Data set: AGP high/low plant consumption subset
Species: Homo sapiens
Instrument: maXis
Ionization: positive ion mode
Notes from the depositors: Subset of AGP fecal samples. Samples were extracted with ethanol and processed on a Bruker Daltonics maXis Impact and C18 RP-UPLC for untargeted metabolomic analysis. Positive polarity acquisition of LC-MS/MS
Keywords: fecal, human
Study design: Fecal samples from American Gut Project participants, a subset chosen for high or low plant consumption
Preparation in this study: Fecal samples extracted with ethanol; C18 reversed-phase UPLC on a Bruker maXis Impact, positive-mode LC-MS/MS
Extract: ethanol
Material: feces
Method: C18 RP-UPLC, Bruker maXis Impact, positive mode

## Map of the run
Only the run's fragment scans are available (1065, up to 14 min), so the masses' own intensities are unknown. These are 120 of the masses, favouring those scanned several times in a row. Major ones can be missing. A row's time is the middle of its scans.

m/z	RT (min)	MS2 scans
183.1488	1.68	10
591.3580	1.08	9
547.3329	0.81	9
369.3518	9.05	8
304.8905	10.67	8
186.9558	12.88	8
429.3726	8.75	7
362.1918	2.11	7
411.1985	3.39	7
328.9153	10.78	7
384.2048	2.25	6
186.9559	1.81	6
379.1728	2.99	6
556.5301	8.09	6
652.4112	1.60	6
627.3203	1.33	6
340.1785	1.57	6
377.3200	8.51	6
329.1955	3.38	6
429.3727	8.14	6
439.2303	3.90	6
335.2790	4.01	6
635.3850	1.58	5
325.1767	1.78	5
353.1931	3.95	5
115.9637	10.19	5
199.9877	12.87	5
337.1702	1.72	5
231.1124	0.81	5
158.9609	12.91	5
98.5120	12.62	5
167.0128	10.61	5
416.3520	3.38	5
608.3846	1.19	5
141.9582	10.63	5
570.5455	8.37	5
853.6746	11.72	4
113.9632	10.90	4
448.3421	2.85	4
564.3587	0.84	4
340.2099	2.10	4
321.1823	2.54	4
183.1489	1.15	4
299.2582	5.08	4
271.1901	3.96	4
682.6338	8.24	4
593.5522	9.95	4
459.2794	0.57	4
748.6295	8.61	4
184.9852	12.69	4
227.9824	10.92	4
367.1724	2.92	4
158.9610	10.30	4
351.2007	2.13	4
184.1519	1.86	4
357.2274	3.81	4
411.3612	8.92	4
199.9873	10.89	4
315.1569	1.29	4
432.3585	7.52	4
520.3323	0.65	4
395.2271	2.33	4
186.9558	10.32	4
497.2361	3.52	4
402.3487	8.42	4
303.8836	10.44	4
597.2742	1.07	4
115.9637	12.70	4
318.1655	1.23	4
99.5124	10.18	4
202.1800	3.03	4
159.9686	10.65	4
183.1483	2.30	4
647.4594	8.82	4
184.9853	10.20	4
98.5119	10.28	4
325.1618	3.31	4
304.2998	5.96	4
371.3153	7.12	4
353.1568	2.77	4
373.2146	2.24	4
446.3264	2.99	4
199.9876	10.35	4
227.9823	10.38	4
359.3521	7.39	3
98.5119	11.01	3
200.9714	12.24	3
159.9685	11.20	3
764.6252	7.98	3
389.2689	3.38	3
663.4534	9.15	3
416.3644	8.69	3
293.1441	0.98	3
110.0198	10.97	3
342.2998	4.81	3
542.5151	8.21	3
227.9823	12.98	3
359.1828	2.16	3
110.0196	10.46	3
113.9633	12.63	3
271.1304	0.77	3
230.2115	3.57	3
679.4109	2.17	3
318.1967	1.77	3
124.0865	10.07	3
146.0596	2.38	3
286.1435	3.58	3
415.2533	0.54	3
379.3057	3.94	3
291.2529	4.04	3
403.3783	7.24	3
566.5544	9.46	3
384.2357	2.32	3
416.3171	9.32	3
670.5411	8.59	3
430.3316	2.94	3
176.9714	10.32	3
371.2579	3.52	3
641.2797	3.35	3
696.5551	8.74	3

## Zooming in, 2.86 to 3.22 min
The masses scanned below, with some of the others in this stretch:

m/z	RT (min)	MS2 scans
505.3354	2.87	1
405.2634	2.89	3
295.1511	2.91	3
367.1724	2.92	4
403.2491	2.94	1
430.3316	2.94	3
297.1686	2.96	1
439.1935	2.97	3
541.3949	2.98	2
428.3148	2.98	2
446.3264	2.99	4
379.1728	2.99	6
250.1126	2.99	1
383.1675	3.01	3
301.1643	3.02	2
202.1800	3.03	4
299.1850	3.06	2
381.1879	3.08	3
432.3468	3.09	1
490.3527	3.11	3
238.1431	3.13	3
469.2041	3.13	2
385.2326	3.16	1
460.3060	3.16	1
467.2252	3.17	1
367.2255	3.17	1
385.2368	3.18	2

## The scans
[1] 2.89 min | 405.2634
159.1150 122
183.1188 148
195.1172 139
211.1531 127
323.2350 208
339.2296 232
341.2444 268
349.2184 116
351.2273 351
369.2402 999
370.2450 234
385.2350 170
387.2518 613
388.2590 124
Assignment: Likely formula C24H36O5 ([M+H]+, ion C24H37O5+). Likely class: Steroids and steroid derivatives.
Candidates for C24H36O5 [M+H]+, with the chance of each:
- 7beta-hydroxy-3,12-dioxo-5beta-cholan-24-oate, CC(CCC(=O)O)C1CCC2C3C(O)CC4CC(=O)CCC4(C)C3CC(=O)C12C 0.19
- 3alpha-Hydroxy-1,7-dioxo-5beta-cholan-24-oic Acid, CC(CCC(=O)O)C1CCC2C3C(=O)CC4CC(O)CC(=O)C4(C)C3CCC12C 0.05
- 6,7-diketolithocholic acid, CC(CCC(=O)O)C1CCC2C3C(=O)C(=O)C4CC(O)CCC4(C)C3CCC12C 0.05
- 2beta,3beta-Dihydroxy-6-oxo-5alpha-chol-7-en-24-oic acid, CC(CCC(=O)O)C1CCC2C3=CC(=O)C4CC(O)C(O)CC4(C)C3CCC21C 0.03
- something else 0.68

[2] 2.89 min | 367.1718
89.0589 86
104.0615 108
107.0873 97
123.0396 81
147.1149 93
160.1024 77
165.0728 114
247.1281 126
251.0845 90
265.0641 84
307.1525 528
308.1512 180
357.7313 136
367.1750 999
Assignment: Small ions: 89.0589 C4H9O2+. Possible markers: 89.0589 (polyethylene glycol unit).

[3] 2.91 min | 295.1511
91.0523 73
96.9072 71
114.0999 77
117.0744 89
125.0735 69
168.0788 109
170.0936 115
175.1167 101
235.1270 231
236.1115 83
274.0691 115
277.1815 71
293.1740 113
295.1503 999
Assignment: Ion formula probably C14H24NaO5+. A better scan would help confirm this.

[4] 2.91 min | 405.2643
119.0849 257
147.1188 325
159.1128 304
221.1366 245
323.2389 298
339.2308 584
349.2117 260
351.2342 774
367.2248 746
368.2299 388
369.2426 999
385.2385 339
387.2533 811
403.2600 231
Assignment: Fragment formulas: 387.2533 C24H35O4+, 369.2426 C24H33O3+, 339.2308 C23H31O2+, 119.0849 C9H11+. Ion formula C24H37O5+; adduct and structure open.

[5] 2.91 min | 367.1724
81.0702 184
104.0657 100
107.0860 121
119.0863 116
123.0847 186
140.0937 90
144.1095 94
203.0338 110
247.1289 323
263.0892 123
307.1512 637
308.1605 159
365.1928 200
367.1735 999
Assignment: Ion formula probably C17H28NaO7+.

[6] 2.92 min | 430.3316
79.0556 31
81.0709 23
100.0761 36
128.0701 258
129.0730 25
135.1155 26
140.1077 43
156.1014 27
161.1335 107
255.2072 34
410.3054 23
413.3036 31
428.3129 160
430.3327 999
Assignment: Ion formula C27H44NO3+; adduct and structure open.

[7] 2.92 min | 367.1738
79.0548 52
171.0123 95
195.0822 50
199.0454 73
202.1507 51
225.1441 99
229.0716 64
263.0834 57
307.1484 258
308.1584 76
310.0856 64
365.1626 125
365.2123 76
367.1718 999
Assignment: Ion formula probably C17H28NaO7+. A better scan would help confirm this.

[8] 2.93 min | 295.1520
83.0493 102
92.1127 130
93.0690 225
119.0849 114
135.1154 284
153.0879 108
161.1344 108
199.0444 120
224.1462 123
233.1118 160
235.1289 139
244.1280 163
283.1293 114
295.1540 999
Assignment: Small ions: 119.0849 C9H11+, 93.0690 C7H9+, 83.0493 C5H7O+.

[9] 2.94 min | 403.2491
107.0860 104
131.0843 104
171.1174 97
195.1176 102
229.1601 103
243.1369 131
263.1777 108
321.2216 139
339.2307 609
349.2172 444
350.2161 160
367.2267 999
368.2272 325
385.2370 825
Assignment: [M+H]+ of C24H34O5; a weak lead is Dehydrocholic acid, CC(CCC(=O)O)C1CCC2C3C(=O)CC4CC(=O)CCC4(C)C3CC(=O)C12C or something close to it. Likely class: Steroids and steroid derivatives.
Candidates for C24H34O5 [M+H]+, with the chance of each:
- Dehydrocholic acid, CC(CCC(=O)O)C1CCC2C3C(=O)CC4CC(=O)CCC4(C)C3CC(=O)C12C 0.28
- CC(CCC(=O)O)C1CCC2C3CC(=O)C4CC(=O)CCC4(C)C3CC(=O)C12C 0.11
- something else 0.61

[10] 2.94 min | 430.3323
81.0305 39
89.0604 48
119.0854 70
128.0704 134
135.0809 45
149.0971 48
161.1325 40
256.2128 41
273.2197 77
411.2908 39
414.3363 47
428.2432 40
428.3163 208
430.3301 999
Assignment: Assigned product ions: 273.2197 C19H29O+, 128.0704 C6H10NO2+. Ion formula probably C27H44NO3+.

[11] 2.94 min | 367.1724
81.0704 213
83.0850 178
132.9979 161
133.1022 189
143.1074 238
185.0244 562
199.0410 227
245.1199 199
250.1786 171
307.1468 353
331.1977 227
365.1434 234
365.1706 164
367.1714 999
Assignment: Ion formula probably C17H28NaO7+. A better scan would help confirm this.

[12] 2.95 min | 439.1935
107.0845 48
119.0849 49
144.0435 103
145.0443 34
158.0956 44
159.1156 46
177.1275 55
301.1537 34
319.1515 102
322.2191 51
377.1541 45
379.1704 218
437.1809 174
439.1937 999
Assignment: Ion formula probably C20H32NaO9+. A better scan would help confirm this.

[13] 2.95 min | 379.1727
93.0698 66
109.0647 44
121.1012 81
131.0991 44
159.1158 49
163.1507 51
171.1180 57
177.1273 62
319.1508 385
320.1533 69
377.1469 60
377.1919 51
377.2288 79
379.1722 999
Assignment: Ion formula probably C18H28NaO7+.

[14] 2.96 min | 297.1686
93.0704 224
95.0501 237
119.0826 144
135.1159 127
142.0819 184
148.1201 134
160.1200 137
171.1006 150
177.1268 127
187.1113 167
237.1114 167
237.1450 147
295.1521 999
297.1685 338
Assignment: Ion formula probably C16H25O5+.

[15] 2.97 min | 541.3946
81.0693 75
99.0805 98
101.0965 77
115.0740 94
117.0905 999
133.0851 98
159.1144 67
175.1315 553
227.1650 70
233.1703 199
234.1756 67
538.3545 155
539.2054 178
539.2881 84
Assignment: Peaks explained: 175.1315 C9H19O3+, 117.0905 C6H13O2+, 99.0805 C6H11O+. Likely PPG (9), CC(O)COC(C)COC(C)COC(C)COC(C)COC(C)COC(C)COC(C)COC(C)CO (C27H56O10, [M+H]+). Likely class: Organooxygen compounds.
Candidates for C27H56O10 [M+H]+, with the chance of each:
- PPG (9), CC(O)COC(C)COC(C)COC(C)COC(C)COC(C)COC(C)COC(C)COC(C)CO 0.83
- something else 0.17

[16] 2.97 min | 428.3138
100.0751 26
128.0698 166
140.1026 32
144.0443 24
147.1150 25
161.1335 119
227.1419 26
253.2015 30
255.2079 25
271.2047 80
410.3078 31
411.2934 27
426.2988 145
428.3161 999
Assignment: Ion formula probably C27H42NO3+. A better scan would help confirm this.

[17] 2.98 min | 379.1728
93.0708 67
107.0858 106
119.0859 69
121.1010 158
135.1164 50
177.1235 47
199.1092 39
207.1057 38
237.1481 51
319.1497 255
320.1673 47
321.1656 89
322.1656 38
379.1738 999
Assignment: Peaks explained: 319.1497 C16H24NaO5+, 121.1010 C9H13+, 107.0858 C8H11+. Ion formula probably C18H28NaO7+.

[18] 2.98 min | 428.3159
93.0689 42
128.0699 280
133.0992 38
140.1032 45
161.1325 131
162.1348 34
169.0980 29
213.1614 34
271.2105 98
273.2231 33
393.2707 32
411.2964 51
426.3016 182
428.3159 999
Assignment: Ion formula probably C27H42NO3+.

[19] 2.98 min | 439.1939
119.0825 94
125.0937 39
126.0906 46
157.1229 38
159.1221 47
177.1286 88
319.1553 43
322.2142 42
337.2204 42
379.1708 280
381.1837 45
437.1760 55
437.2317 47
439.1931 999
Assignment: Ion formula probably C20H32NaO9+. A better scan would help confirm this.

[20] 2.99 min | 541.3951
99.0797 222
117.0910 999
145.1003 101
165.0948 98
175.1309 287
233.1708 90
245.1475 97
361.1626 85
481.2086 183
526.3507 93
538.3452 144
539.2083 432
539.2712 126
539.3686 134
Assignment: Assigned product ions: 145.1003 C11H13+, 117.0910 C6H13O2+, 99.0797 C6H11O+. Likely PPG (9), CC(O)COC(C)COC(C)COC(C)COC(C)COC(C)COC(C)COC(C)COC(C)CO (C27H56O10, [M+H]+). Likely class: Organooxygen compounds.
Candidates for C27H56O10 [M+H]+, with the chance of each:
- PPG (9), CC(O)COC(C)COC(C)COC(C)COC(C)COC(C)COC(C)COC(C)COC(C)CO 0.83
- something else 0.17

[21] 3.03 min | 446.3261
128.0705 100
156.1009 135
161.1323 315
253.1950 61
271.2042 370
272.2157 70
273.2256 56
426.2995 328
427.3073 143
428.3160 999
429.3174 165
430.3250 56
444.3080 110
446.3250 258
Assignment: Ion formula C27H44NO4+; adduct and structure open. Likely class: Steroids and steroid derivatives.

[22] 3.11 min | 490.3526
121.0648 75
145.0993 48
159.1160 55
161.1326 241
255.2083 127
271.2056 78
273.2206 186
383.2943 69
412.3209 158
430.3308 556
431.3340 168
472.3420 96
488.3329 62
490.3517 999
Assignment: Ion formula C29H48NO5+; adduct and structure open. Likely class: Steroids and steroid derivatives.

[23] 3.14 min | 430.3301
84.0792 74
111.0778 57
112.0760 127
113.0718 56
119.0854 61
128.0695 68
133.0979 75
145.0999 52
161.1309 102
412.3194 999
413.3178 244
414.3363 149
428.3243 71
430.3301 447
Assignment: Assigned product ions: 412.3194 C27H42NO2+, 145.0999 C11H13+, 128.0695 C6H10NO2+, 119.0854 C9H11+, 112.0760 C6H10NO+. Ion formula C27H44NO3+; adduct and structure open.

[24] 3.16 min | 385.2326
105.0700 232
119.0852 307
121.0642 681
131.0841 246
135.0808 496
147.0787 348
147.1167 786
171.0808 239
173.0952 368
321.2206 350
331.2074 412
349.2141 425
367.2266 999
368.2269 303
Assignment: Small ions: 147.1167 C11H15+, 135.0808 C9H11O+, 119.0852 C9H11+, 105.0700 C8H9+.

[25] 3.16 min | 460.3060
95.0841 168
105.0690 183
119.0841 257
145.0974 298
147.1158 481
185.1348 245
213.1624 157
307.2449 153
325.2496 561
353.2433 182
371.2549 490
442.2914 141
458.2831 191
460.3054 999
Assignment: Ion formula C27H42NO5+; adduct and structure open.

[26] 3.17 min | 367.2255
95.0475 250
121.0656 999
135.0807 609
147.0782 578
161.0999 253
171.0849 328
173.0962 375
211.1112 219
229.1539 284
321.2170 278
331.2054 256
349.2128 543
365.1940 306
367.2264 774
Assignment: Ion formula probably C24H31O3+.

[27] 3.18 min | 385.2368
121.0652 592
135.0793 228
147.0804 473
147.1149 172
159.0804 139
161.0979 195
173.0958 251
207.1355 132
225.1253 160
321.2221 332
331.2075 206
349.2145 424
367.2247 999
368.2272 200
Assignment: Assigned product ions: 367.2247 C24H31O3+, 147.0804 C10H11O+, 121.0652 C8H9O+. Likely formula C24H32O4 ([M+H]+, ion C24H33O4+).
Candidates for C24H32O4 [M+H]+, with the chance of each:
- CC(CCC(=O)O)C1CCC2C3CCC4=CC(=O)C=CC4(C)C3CC(=O)C12C 0.29
- CC12C=CC(=O)C=C1CCC1C2CCC2(C)C1C1CCC1C2(O)CCC(=O)O 0.07
- something else 0.64

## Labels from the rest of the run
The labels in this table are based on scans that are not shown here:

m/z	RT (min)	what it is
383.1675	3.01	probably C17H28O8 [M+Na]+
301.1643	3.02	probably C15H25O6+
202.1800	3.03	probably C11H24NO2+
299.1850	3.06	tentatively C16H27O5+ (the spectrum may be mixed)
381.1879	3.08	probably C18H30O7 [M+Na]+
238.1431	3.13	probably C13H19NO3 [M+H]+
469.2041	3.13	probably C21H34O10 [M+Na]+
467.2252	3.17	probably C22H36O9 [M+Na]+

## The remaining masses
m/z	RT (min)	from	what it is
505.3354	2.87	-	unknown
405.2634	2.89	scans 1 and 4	probably C24H36O5 [M+H]+
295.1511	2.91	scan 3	tentatively C14H24NaO5+
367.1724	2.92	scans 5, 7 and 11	tentatively C17H28NaO7+
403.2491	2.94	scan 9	tentatively Dehydrocholic acid or an isomer, C24H34O5 [M+H]+
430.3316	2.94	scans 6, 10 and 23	probably C27H44NO3+
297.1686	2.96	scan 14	tentatively C16H25O5+
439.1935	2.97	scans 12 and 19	tentatively C20H32NaO9+
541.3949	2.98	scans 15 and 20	likely PPG (9), C27H56O10 [M+H]+, usually a lab contaminant
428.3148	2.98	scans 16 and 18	tentatively C27H42NO3+
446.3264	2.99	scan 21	C27H44NO4+
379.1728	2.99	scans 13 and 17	tentatively C18H28NaO7+
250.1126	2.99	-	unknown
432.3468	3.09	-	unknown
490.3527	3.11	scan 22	C29H48NO5+
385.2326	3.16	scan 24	unknown
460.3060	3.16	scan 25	probably C27H42NO5+
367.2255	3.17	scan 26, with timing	probably [M+H-H2O]+ of the molecule that gives 385.2368 (C24H32O4)
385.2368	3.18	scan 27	probably C24H32O4 [M+H]+

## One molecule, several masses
- At 3.18 min, 2 masses probably come from one molecule, C24H32O4: 385.2368 [M+H]+ and 367.2255 [M+H-H2O]+.